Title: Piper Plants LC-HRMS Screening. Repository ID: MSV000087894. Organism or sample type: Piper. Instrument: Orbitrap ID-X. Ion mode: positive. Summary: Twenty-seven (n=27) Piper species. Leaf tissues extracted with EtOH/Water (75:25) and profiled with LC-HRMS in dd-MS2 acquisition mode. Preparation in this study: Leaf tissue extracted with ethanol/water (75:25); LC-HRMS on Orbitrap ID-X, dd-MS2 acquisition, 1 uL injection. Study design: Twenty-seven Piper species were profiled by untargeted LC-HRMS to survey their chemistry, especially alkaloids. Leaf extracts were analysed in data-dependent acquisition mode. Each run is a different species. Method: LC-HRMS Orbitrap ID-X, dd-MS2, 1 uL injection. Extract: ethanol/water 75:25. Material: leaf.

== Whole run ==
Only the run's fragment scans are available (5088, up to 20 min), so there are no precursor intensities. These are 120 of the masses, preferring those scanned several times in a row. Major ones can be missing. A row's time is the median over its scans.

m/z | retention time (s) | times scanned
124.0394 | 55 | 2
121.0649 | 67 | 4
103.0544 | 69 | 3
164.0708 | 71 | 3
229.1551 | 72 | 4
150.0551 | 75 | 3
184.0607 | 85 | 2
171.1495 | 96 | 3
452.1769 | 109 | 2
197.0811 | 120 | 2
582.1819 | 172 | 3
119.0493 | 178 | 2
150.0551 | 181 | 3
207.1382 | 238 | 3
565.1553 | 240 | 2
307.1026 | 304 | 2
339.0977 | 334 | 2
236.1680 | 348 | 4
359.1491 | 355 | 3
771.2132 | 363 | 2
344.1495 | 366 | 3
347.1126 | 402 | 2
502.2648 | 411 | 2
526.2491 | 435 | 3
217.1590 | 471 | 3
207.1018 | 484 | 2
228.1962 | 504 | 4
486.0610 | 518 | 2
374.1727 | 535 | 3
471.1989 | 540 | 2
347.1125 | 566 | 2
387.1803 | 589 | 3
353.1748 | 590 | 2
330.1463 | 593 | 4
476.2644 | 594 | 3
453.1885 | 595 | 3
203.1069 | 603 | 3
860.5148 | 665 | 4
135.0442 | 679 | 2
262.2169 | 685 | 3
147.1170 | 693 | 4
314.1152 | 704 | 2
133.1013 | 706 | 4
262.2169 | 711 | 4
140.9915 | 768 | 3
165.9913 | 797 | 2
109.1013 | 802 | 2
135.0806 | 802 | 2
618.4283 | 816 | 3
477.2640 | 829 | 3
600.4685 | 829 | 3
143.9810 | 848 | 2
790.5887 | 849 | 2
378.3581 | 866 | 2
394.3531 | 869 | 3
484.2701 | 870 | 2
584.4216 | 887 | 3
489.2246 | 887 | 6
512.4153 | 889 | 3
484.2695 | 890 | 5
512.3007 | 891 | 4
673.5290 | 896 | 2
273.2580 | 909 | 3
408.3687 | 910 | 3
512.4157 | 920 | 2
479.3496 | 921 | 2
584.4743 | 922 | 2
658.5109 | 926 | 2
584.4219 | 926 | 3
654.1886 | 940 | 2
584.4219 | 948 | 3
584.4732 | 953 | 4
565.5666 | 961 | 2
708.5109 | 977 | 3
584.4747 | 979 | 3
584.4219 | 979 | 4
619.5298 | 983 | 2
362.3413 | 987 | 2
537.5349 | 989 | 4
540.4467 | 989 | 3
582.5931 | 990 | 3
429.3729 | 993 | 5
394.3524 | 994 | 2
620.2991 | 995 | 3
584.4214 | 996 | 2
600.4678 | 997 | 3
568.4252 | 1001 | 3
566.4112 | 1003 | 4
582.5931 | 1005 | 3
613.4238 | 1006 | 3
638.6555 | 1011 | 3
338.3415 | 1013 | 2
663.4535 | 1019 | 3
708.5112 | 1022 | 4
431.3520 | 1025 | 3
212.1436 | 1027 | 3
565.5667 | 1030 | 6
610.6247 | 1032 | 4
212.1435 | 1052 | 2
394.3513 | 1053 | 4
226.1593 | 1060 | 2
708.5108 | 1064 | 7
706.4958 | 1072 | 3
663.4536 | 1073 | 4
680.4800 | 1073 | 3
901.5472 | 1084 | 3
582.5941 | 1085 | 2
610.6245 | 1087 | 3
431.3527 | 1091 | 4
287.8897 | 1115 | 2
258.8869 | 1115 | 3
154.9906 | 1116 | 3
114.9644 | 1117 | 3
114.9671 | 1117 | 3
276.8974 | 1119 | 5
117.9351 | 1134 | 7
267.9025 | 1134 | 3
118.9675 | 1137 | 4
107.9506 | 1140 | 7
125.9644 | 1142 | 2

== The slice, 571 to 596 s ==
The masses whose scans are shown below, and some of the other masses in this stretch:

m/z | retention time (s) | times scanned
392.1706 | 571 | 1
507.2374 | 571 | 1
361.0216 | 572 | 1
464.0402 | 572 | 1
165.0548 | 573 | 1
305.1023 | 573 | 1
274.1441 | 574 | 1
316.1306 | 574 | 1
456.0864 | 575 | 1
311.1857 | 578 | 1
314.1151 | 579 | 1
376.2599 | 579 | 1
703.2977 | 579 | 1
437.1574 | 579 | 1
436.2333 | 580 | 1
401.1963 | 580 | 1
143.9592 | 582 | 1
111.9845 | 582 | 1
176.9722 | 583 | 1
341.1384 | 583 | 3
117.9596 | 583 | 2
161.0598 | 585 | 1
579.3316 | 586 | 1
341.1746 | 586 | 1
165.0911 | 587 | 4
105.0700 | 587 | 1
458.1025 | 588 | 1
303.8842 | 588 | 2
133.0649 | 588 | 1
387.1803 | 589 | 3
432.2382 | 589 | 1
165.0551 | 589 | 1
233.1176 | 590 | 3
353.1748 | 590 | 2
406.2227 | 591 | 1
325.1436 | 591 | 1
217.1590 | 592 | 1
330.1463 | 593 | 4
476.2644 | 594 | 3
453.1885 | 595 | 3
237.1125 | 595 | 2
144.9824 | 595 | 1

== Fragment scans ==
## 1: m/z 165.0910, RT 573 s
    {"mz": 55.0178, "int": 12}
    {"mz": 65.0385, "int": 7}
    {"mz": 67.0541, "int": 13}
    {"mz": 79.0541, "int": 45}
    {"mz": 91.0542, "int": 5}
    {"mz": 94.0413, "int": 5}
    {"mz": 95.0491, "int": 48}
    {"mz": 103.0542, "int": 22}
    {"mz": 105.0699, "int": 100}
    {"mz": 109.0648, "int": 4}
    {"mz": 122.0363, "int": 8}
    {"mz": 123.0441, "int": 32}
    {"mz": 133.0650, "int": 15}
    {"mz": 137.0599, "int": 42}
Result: The ion is C10H13O2+. May be an in-source fragment.
Peak assignments:
  55.0178 = C3H3O+
  65.0385 = C5H5+
  67.0541 = C5H7+ loss of C5H6O2
  79.0541 = C6H7+ loss of C4H6O2
  91.0542 = C7H7+ loss of C3H6O2
  95.0491 = C6H7O+ loss of C4H6O
  103.0542 = C8H7+ loss of C2H6O2
  105.0699 = C8H9+ loss of C2H4O2
  123.0441 = C7H7O2+ loss of C3H6
  133.0650 = C9H9O+ loss of CH4O
  137.0599 = C8H9O2+ loss of C2H4

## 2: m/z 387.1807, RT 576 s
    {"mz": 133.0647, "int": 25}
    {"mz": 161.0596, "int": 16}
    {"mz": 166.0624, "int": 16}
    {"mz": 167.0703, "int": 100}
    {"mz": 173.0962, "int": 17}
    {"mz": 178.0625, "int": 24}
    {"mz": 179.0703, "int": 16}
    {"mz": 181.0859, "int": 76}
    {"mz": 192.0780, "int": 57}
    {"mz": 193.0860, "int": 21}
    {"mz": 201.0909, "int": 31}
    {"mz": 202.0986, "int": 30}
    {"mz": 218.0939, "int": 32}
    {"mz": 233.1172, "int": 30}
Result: The ion is C22H27O6+.
Peak assignments:
  133.0647 = C9H9O+
  161.0596 = C10H9O2+
  166.0624 = C9H10O3+•
  167.0703 = C9H11O3+
  173.0962 = C12H13O+
  178.0625 = C10H10O3+•
  179.0703 = C10H11O3+
  181.0859 = C10H13O3+
  192.0780 = C11H12O3+•
  193.0860 = C11H13O3+
  201.0909 = C13H13O2+
  202.0986 = C13H14O2+•
  218.0939 = C13H14O3+•
  233.1172 = C14H17O3+

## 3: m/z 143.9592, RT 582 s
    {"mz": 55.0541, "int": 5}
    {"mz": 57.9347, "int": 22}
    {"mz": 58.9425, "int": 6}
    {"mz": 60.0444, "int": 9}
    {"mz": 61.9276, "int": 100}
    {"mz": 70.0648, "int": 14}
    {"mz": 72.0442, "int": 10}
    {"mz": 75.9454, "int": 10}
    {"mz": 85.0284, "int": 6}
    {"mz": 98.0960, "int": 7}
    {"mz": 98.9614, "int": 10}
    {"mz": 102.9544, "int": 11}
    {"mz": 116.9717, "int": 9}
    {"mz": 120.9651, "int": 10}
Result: Likely inorganic or metal-containing ion.

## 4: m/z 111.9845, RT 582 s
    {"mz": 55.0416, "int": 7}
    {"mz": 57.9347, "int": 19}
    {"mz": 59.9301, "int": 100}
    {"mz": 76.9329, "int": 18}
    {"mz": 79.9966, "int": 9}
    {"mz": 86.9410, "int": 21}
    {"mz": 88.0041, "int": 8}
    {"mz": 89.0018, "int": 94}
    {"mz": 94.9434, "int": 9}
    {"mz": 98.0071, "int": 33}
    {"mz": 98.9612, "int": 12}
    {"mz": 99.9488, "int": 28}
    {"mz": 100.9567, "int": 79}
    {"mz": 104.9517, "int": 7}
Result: Likely inorganic or metal-containing ion.

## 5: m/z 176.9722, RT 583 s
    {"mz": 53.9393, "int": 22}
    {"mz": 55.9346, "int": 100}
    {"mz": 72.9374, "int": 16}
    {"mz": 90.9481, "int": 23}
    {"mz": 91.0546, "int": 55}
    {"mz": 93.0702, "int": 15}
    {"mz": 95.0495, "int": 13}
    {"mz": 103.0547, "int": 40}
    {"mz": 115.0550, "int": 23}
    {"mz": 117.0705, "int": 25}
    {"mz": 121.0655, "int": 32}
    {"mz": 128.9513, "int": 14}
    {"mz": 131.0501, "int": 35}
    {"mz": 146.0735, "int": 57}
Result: Likely inorganic or metal-containing ion. A better scan would help confirm this.

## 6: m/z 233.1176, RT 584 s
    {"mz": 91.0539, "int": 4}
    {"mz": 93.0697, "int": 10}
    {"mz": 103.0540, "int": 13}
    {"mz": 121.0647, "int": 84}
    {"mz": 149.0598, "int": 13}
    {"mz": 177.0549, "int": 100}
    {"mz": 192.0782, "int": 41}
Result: The ion is C14H17O3+.
Peak assignments:
  93.0697 = C7H9+
  103.0540 = C8H7+
  121.0647 = C8H9O+
  149.0598 = C9H9O2+ loss of C5H8O
  177.0549 = C10H9O3+ loss of C4H8
  192.0782 = C11H12O3+•

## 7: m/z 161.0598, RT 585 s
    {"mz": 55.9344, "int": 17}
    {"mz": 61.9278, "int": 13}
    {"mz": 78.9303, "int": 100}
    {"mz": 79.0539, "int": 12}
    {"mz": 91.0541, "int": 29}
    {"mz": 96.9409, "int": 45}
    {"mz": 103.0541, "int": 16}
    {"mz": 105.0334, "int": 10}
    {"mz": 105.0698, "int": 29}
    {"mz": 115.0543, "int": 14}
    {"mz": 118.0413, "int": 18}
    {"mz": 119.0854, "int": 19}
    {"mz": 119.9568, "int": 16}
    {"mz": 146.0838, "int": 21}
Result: The ion is C10H9O2+. Some main peaks are unassigned, so the spectrum may be mixed.

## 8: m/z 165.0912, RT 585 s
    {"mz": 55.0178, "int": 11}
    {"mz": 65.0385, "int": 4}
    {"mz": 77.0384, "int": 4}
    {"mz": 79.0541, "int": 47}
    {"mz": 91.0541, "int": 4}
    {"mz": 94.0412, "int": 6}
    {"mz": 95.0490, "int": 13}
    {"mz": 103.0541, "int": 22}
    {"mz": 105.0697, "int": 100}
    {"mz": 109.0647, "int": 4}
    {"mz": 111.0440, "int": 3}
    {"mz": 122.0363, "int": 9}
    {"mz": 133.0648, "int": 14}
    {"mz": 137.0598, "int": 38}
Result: The ion is C10H13O2+. Likely class: Phenols.
Peak assignments:
  55.0178 = C3H3O+
  65.0385 = C5H5+
  79.0541 = C6H7+ loss of C4H6O2
  91.0541 = C7H7+ loss of C3H6O2
  95.0490 = C6H7O+ loss of C4H6O
  103.0541 = C8H7+ loss of C2H6O2
  105.0697 = C8H9+ loss of C2H4O2
  109.0647 = C7H9O+ loss of C3H4O
  133.0648 = C9H9O+ loss of CH4O
  137.0598 = C8H9O2+ loss of C2H4

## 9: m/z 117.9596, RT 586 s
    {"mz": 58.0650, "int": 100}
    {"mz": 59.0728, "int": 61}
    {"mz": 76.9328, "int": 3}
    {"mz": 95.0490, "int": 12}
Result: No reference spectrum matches. Formula: undetermined.

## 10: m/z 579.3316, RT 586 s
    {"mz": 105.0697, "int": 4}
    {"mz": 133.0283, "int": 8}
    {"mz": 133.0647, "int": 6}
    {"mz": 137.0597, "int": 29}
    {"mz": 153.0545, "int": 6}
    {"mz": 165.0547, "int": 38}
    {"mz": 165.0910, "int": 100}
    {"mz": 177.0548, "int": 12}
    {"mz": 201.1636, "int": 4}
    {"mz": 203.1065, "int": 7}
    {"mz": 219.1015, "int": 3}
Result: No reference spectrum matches. Candidate ion formulas, none certain: C35H47O7+, score 0.81. Assuming C35H47O7+: fragment formulas: 203.1065 C13H15O2+, 177.0548 C10H9O3+, 165.0910 C10H13O2+, 165.0547 C9H9O3+, 153.0545 C8H9O3+, 137.0597 C8H9O2+, 133.0647 C9H9O+, 133.0283 C8H5O2+.

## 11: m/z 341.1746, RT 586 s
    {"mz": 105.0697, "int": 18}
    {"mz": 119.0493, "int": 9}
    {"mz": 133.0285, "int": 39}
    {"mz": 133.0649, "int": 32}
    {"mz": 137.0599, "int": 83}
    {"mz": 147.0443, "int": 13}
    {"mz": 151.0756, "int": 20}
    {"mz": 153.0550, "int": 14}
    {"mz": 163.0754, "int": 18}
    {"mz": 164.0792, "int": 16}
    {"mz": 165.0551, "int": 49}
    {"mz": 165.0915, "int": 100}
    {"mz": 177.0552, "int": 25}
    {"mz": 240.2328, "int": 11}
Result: C21H25O4+; most likely C21H24O4 as [M+H]+. No structure assigned.
Peak assignments:
  105.0697 = C8H9+
  119.0493 = C8H7O+
  133.0285 = C8H5O2+
  133.0649 = C9H9O+
  137.0599 = C8H9O2+
  147.0443 = C9H7O2+
  151.0756 = C9H11O2+
  153.0550 = C8H9O3+
  163.0754 = C10H11O2+
  165.0551 = C9H9O3+
  165.0915 = C10H13O2+
  177.0552 = C10H9O3+

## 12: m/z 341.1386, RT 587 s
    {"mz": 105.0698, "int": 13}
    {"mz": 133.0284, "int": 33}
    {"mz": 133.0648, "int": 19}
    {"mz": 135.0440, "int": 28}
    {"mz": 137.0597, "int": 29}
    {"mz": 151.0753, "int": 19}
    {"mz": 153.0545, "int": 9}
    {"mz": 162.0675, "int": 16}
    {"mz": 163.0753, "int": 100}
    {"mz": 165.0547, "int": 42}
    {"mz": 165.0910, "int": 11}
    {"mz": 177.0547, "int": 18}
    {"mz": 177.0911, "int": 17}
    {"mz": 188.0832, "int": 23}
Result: The ion is C20H21O5+.
Peak assignments:
  105.0698 = C8H9+
  133.0284 = C8H5O2+
  133.0648 = C9H9O+
  135.0440 = C8H7O2+
  137.0597 = C8H9O2+
  151.0753 = C9H11O2+
  153.0545 = C8H9O3+
  162.0675 = C10H10O2+•
  163.0753 = C10H11O2+
  165.0547 = C9H9O3+
  165.0910 = C10H13O2+
  177.0547 = C10H9O3+
  177.0911 = C11H13O2+
  188.0832 = C12H12O2+•

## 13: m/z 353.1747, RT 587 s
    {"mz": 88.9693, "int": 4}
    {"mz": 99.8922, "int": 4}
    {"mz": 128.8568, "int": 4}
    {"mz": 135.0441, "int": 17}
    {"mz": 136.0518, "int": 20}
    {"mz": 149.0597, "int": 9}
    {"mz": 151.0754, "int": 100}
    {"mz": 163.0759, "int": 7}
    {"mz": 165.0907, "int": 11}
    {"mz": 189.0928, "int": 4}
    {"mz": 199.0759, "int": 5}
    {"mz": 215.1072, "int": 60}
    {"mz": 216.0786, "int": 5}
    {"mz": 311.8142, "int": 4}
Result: The ion is C22H25O4+.
Peak assignments:
  135.0441 = C8H7O2+
  136.0518 = C8H8O2+•
  149.0597 = C9H9O2+
  151.0754 = C9H11O2+
  163.0759 = C10H11O2+
  165.0907 = C10H13O2+
  199.0759 = C13H11O2+
  215.1072 = C14H15O2+

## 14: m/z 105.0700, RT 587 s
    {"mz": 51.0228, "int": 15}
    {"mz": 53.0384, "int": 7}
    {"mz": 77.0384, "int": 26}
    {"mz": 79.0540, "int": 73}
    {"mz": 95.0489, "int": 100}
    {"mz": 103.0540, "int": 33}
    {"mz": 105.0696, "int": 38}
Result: The ion is C8H9+.

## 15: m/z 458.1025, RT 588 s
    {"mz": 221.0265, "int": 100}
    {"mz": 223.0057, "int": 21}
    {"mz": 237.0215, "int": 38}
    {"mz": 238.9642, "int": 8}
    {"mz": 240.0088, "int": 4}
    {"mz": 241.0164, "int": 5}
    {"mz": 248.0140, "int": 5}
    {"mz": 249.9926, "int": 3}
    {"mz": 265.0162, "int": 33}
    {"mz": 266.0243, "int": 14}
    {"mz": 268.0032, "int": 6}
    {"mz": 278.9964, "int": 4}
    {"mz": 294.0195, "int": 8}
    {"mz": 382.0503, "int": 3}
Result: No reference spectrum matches. Candidate ion formulas, none certain: C21H20N3O7S+, score 0.20.

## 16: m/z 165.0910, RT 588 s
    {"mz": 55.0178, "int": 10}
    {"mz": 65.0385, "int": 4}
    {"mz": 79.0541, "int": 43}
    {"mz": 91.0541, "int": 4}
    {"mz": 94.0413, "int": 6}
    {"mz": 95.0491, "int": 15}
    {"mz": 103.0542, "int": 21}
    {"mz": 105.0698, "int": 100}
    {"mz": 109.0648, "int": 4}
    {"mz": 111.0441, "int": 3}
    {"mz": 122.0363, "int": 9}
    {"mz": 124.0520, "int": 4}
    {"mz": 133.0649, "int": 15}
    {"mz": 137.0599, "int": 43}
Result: The ion is C10H13O2+. Likely class: Phenols.
Peak assignments:
  55.0178 = C3H3O+
  79.0541 = C6H7+ loss of C4H6O2
  91.0541 = C7H7+ loss of C3H6O2
  95.0491 = C6H7O+ loss of C4H6O
  103.0542 = C8H7+ loss of C2H6O2
  105.0698 = C8H9+ loss of C2H4O2
  133.0649 = C9H9O+ loss of CH4O
  137.0599 = C8H9O2+ loss of C2H4

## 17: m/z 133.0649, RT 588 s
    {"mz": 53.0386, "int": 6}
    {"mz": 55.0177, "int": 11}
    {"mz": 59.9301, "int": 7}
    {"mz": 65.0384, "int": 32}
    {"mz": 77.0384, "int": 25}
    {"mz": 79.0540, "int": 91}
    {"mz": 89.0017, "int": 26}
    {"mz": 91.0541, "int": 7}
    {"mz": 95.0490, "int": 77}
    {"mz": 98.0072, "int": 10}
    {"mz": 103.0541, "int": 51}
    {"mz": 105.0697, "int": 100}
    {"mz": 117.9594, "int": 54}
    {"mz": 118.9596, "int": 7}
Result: The ion is C9H9O+.
Peak assignments:
  53.0386 = C4H5+ loss of C5H4O
  55.0177 = C3H3O+ loss of C6H6
  65.0384 = C5H5+ loss of C4H4O
  77.0384 = C6H5+ loss of C3H4O
  79.0540 = C6H7+ loss of C3H2O
  91.0541 = C7H7+ loss of C2H2O
  95.0490 = C6H7O+ loss of C3H2
  103.0541 = C8H7+ loss of CH2O
  105.0697 = C8H9+ loss of CO

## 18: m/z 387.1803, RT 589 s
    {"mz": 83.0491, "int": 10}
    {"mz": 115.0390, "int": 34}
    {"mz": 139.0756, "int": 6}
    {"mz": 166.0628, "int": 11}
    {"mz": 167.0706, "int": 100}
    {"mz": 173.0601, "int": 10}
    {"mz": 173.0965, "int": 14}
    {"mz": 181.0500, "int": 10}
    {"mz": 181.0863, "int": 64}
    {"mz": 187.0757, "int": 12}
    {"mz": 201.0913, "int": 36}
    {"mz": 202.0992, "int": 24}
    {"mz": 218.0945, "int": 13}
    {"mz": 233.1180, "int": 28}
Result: The ion is C22H27O6+.
Peak assignments:
  83.0491 = C5H7O+
  115.0390 = C5H7O3+
  139.0756 = C8H11O2+
  166.0628 = C9H10O3+•
  167.0706 = C9H11O3+
  173.0601 = C11H9O2+
  173.0965 = C12H13O+
  181.0500 = C9H9O4+
  181.0863 = C10H13O3+
  187.0757 = C12H11O2+
  201.0913 = C13H13O2+
  202.0992 = C13H14O2+•
  218.0945 = C13H14O3+•
  233.1180 = C14H17O3+

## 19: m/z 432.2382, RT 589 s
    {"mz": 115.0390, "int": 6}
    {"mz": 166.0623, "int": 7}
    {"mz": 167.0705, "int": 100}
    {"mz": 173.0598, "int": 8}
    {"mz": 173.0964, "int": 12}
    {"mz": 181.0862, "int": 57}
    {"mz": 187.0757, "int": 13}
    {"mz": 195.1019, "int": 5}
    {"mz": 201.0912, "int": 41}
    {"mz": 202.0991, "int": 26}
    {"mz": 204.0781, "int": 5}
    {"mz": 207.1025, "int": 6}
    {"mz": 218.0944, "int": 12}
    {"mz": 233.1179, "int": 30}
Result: Best ion formula, uncertain: C24H34NO6+. This ion alone may not settle the call.
Peak assignments:
  115.0390 = C5H7O3+
  167.0705 = C9H11O3+
  173.0598 = C11H9O2+
  173.0964 = C12H13O+
  181.0862 = C10H13O3+
  187.0757 = C12H11O2+
  195.1019 = C11H15O3+
  201.0912 = C13H13O2+
  202.0991 = C13H14O2+•
  218.0944 = C13H14O3+•
  233.1179 = C14H17O3+

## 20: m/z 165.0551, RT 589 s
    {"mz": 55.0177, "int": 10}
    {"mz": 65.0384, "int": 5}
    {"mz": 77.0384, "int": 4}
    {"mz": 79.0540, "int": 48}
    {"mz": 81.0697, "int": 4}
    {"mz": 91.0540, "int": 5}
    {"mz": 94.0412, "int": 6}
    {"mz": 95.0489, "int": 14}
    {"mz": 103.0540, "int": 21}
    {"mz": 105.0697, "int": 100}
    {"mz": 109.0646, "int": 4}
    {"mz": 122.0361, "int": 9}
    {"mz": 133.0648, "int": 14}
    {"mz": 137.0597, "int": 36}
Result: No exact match. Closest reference: 1-acetyl-2,4-dimethoxybenzene, COc1ccc(C(C)=O)c(OC)c1 ([M+H-H2O]+ 163.0754), shifted by +1.9793 (+O -CH2). Ion formula C9H9O3+. The formula is firmer than the structure.
Peak assignments:
  55.0177 = C3H3O+
  79.0540 = C6H7+ loss of C3H2O3
  91.0540 = C7H7+ loss of C2H2O3
  95.0489 = C6H7O+ loss of C3H2O2
  103.0540 = C8H7+ loss of CH2O3
  109.0646 = C7H9O+ loss of C2O2
  137.0597 = C8H9O2+ loss of CO

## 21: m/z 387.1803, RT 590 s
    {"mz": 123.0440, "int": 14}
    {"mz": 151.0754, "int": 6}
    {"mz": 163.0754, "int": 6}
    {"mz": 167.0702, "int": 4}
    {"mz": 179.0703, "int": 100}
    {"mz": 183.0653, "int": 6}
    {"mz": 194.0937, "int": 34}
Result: The ion is C22H27O6+.
Peak assignments:
  123.0440 = C7H7O2+
  151.0754 = C9H11O2+
  163.0754 = C10H11O2+
  179.0703 = C10H11O3+
  183.0653 = C9H11O4+
  194.0937 = C11H14O3+•

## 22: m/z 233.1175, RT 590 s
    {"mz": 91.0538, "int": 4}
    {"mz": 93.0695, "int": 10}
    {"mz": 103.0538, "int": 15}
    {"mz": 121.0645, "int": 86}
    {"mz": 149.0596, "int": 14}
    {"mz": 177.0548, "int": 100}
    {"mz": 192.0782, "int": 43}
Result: The ion is C14H17O3+.
Peak assignments:
  91.0538 = C7H7+
  93.0695 = C7H9+
  103.0538 = C8H7+
  121.0645 = C8H9O+
  149.0596 = C9H9O2+ loss of C5H8O
  177.0548 = C10H9O3+ loss of C4H8
  192.0782 = C11H12O3+•

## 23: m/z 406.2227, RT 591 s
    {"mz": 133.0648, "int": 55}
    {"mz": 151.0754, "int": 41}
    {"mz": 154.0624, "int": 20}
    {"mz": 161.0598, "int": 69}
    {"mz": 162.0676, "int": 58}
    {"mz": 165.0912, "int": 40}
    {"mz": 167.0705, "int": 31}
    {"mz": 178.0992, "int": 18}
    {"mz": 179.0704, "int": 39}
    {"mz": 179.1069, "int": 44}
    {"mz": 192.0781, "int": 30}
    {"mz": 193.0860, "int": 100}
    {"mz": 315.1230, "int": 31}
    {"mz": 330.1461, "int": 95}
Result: [M+NH4]+ of C22H28O6; a weak lead is C=CCc1cc(OC)c(OC(C)C(O)c2ccc(OC)c(OC)c2)c(OC)c1 or something close to it.
Peak assignments:
  133.0648 = C9H9O+
  151.0754 = C9H11O2+
  154.0624 = C8H10O3+•
  161.0598 = C10H9O2+
  162.0676 = C10H10O2+•
  165.0912 = C10H13O2+
  167.0705 = C9H11O3+
  178.0992 = C11H14O2+•
  179.0704 = C10H11O3+
  179.1069 = C11H15O2+
  192.0781 = C11H12O3+•
  193.0860 = C11H13O3+
  330.1461 = C19H22O5+•

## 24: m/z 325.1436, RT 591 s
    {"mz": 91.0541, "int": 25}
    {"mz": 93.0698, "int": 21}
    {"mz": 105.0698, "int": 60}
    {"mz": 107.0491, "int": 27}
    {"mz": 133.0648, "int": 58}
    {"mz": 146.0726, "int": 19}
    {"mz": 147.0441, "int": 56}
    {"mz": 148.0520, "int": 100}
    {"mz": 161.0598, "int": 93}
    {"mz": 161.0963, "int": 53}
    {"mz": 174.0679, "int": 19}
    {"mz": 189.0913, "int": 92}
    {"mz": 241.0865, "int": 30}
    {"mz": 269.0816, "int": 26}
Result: The ion is C20H21O4+.
Peak assignments:
  91.0541 = C7H7+
  93.0698 = C7H9+
  105.0698 = C8H9+
  107.0491 = C7H7O+
  133.0648 = C9H9O+
  146.0726 = C10H10O+•
  147.0441 = C9H7O2+
  148.0520 = C9H8O2+•
  161.0598 = C10H9O2+
  161.0963 = C11H13O+
  174.0679 = C11H10O2+•
  189.0913 = C12H13O2+
  241.0865 = C15H13O3+ loss of C5H8O
  269.0816 = C16H13O4+ loss of C4H8

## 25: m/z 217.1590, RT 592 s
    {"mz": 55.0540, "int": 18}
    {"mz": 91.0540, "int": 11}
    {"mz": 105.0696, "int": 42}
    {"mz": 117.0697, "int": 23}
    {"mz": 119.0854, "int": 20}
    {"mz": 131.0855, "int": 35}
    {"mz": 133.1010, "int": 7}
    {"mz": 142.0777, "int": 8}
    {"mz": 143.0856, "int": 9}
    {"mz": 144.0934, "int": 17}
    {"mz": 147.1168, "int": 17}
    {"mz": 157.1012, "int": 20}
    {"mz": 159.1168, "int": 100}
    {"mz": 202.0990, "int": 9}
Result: The ion is C15H21O+.
Peak assignments:
  55.0540 = C4H7+
  91.0540 = C7H7+
  105.0696 = C8H9+
  117.0697 = C9H9+
  119.0854 = C9H11+ loss of C6H10O
  131.0855 = C10H11+ loss of C5H10O
  133.1010 = C10H13+ loss of C5H8O
  143.0856 = C11H11+ loss of C4H10O
  144.0934 = C11H12+•
  147.1168 = C11H15+ loss of C4H6O
  157.1012 = C12H13+ loss of C3H8O
  159.1168 = C12H15+ loss of C3H6O

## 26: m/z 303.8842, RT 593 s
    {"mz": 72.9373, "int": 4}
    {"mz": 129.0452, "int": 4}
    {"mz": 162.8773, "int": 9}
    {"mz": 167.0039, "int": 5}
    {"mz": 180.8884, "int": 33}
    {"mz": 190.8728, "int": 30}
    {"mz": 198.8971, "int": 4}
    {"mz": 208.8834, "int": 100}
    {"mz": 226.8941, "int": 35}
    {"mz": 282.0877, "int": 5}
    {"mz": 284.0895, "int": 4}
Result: Likely inorganic or metal-containing ion.

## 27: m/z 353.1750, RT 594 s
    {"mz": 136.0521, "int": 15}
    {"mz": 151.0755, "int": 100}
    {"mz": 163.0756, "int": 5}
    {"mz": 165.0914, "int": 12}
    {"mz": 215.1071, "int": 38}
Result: The ion is C22H25O4+.
Peak assignments:
  136.0521 = C8H8O2+•
  151.0755 = C9H11O2+
  163.0756 = C10H11O2+
  165.0914 = C10H13O2+
  215.1071 = C14H15O2+

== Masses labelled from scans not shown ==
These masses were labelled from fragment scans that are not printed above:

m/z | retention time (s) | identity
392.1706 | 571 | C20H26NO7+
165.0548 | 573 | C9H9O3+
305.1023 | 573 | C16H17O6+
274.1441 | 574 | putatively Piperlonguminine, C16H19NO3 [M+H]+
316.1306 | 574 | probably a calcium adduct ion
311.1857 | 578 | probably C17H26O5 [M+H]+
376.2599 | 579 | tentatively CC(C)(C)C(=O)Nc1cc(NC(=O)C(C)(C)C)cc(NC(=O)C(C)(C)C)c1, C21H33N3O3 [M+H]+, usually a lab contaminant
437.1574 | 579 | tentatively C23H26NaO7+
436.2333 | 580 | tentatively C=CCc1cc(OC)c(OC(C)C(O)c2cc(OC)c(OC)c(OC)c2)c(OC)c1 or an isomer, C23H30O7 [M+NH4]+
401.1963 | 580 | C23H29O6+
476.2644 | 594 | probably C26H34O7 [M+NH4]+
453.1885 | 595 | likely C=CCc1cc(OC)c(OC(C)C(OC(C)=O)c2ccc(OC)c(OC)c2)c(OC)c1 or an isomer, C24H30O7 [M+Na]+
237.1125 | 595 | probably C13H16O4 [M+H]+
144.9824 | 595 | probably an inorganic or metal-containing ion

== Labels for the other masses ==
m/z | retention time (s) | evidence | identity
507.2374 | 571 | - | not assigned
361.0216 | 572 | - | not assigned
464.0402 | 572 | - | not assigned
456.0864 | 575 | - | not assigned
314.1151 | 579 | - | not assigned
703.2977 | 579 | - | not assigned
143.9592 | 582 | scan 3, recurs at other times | probably an inorganic or metal-containing ion (perhaps background, or a peak's tail)
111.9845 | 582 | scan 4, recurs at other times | probably an inorganic or metal-containing ion (perhaps background, or a peak's tail)
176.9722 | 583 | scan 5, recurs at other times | probably an inorganic or metal-containing ion (perhaps background, or a peak's tail)
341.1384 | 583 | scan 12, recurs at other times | C20H21O5+ (perhaps background, or a peak's tail)
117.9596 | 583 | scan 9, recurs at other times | not assigned (perhaps background, or a peak's tail)
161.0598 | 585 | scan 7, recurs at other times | probably C10H9O2+ (the spectrum may be mixed) (perhaps background, or a peak's tail)
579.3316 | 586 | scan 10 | not assigned
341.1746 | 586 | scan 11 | probably C21H24O4 [M+H]+
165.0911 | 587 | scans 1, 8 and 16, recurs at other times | C10H13O2+ (perhaps background, or a peak's tail)
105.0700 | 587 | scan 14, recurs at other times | probably C8H9+ (perhaps background, or a peak's tail)
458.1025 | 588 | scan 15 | not assigned
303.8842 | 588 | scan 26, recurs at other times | probably an inorganic or metal-containing ion (perhaps background, or a peak's tail)
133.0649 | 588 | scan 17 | C9H9O+
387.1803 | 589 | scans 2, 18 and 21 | C22H27O6+
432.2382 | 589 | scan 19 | tentatively C24H34NO6+
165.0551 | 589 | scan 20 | C9H9O3+
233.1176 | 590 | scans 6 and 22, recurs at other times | C14H17O3+ (perhaps background, or a peak's tail)
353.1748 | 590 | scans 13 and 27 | C22H25O4+
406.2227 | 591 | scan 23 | tentatively C=CCc1cc(OC)c(OC(C)C(O)c2ccc(OC)c(OC)c2)c(OC)c1 or an isomer, C22H28O6 [M+NH4]+
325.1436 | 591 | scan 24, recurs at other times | C20H21O4+ (perhaps background, or a peak's tail)
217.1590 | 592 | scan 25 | C15H21O+
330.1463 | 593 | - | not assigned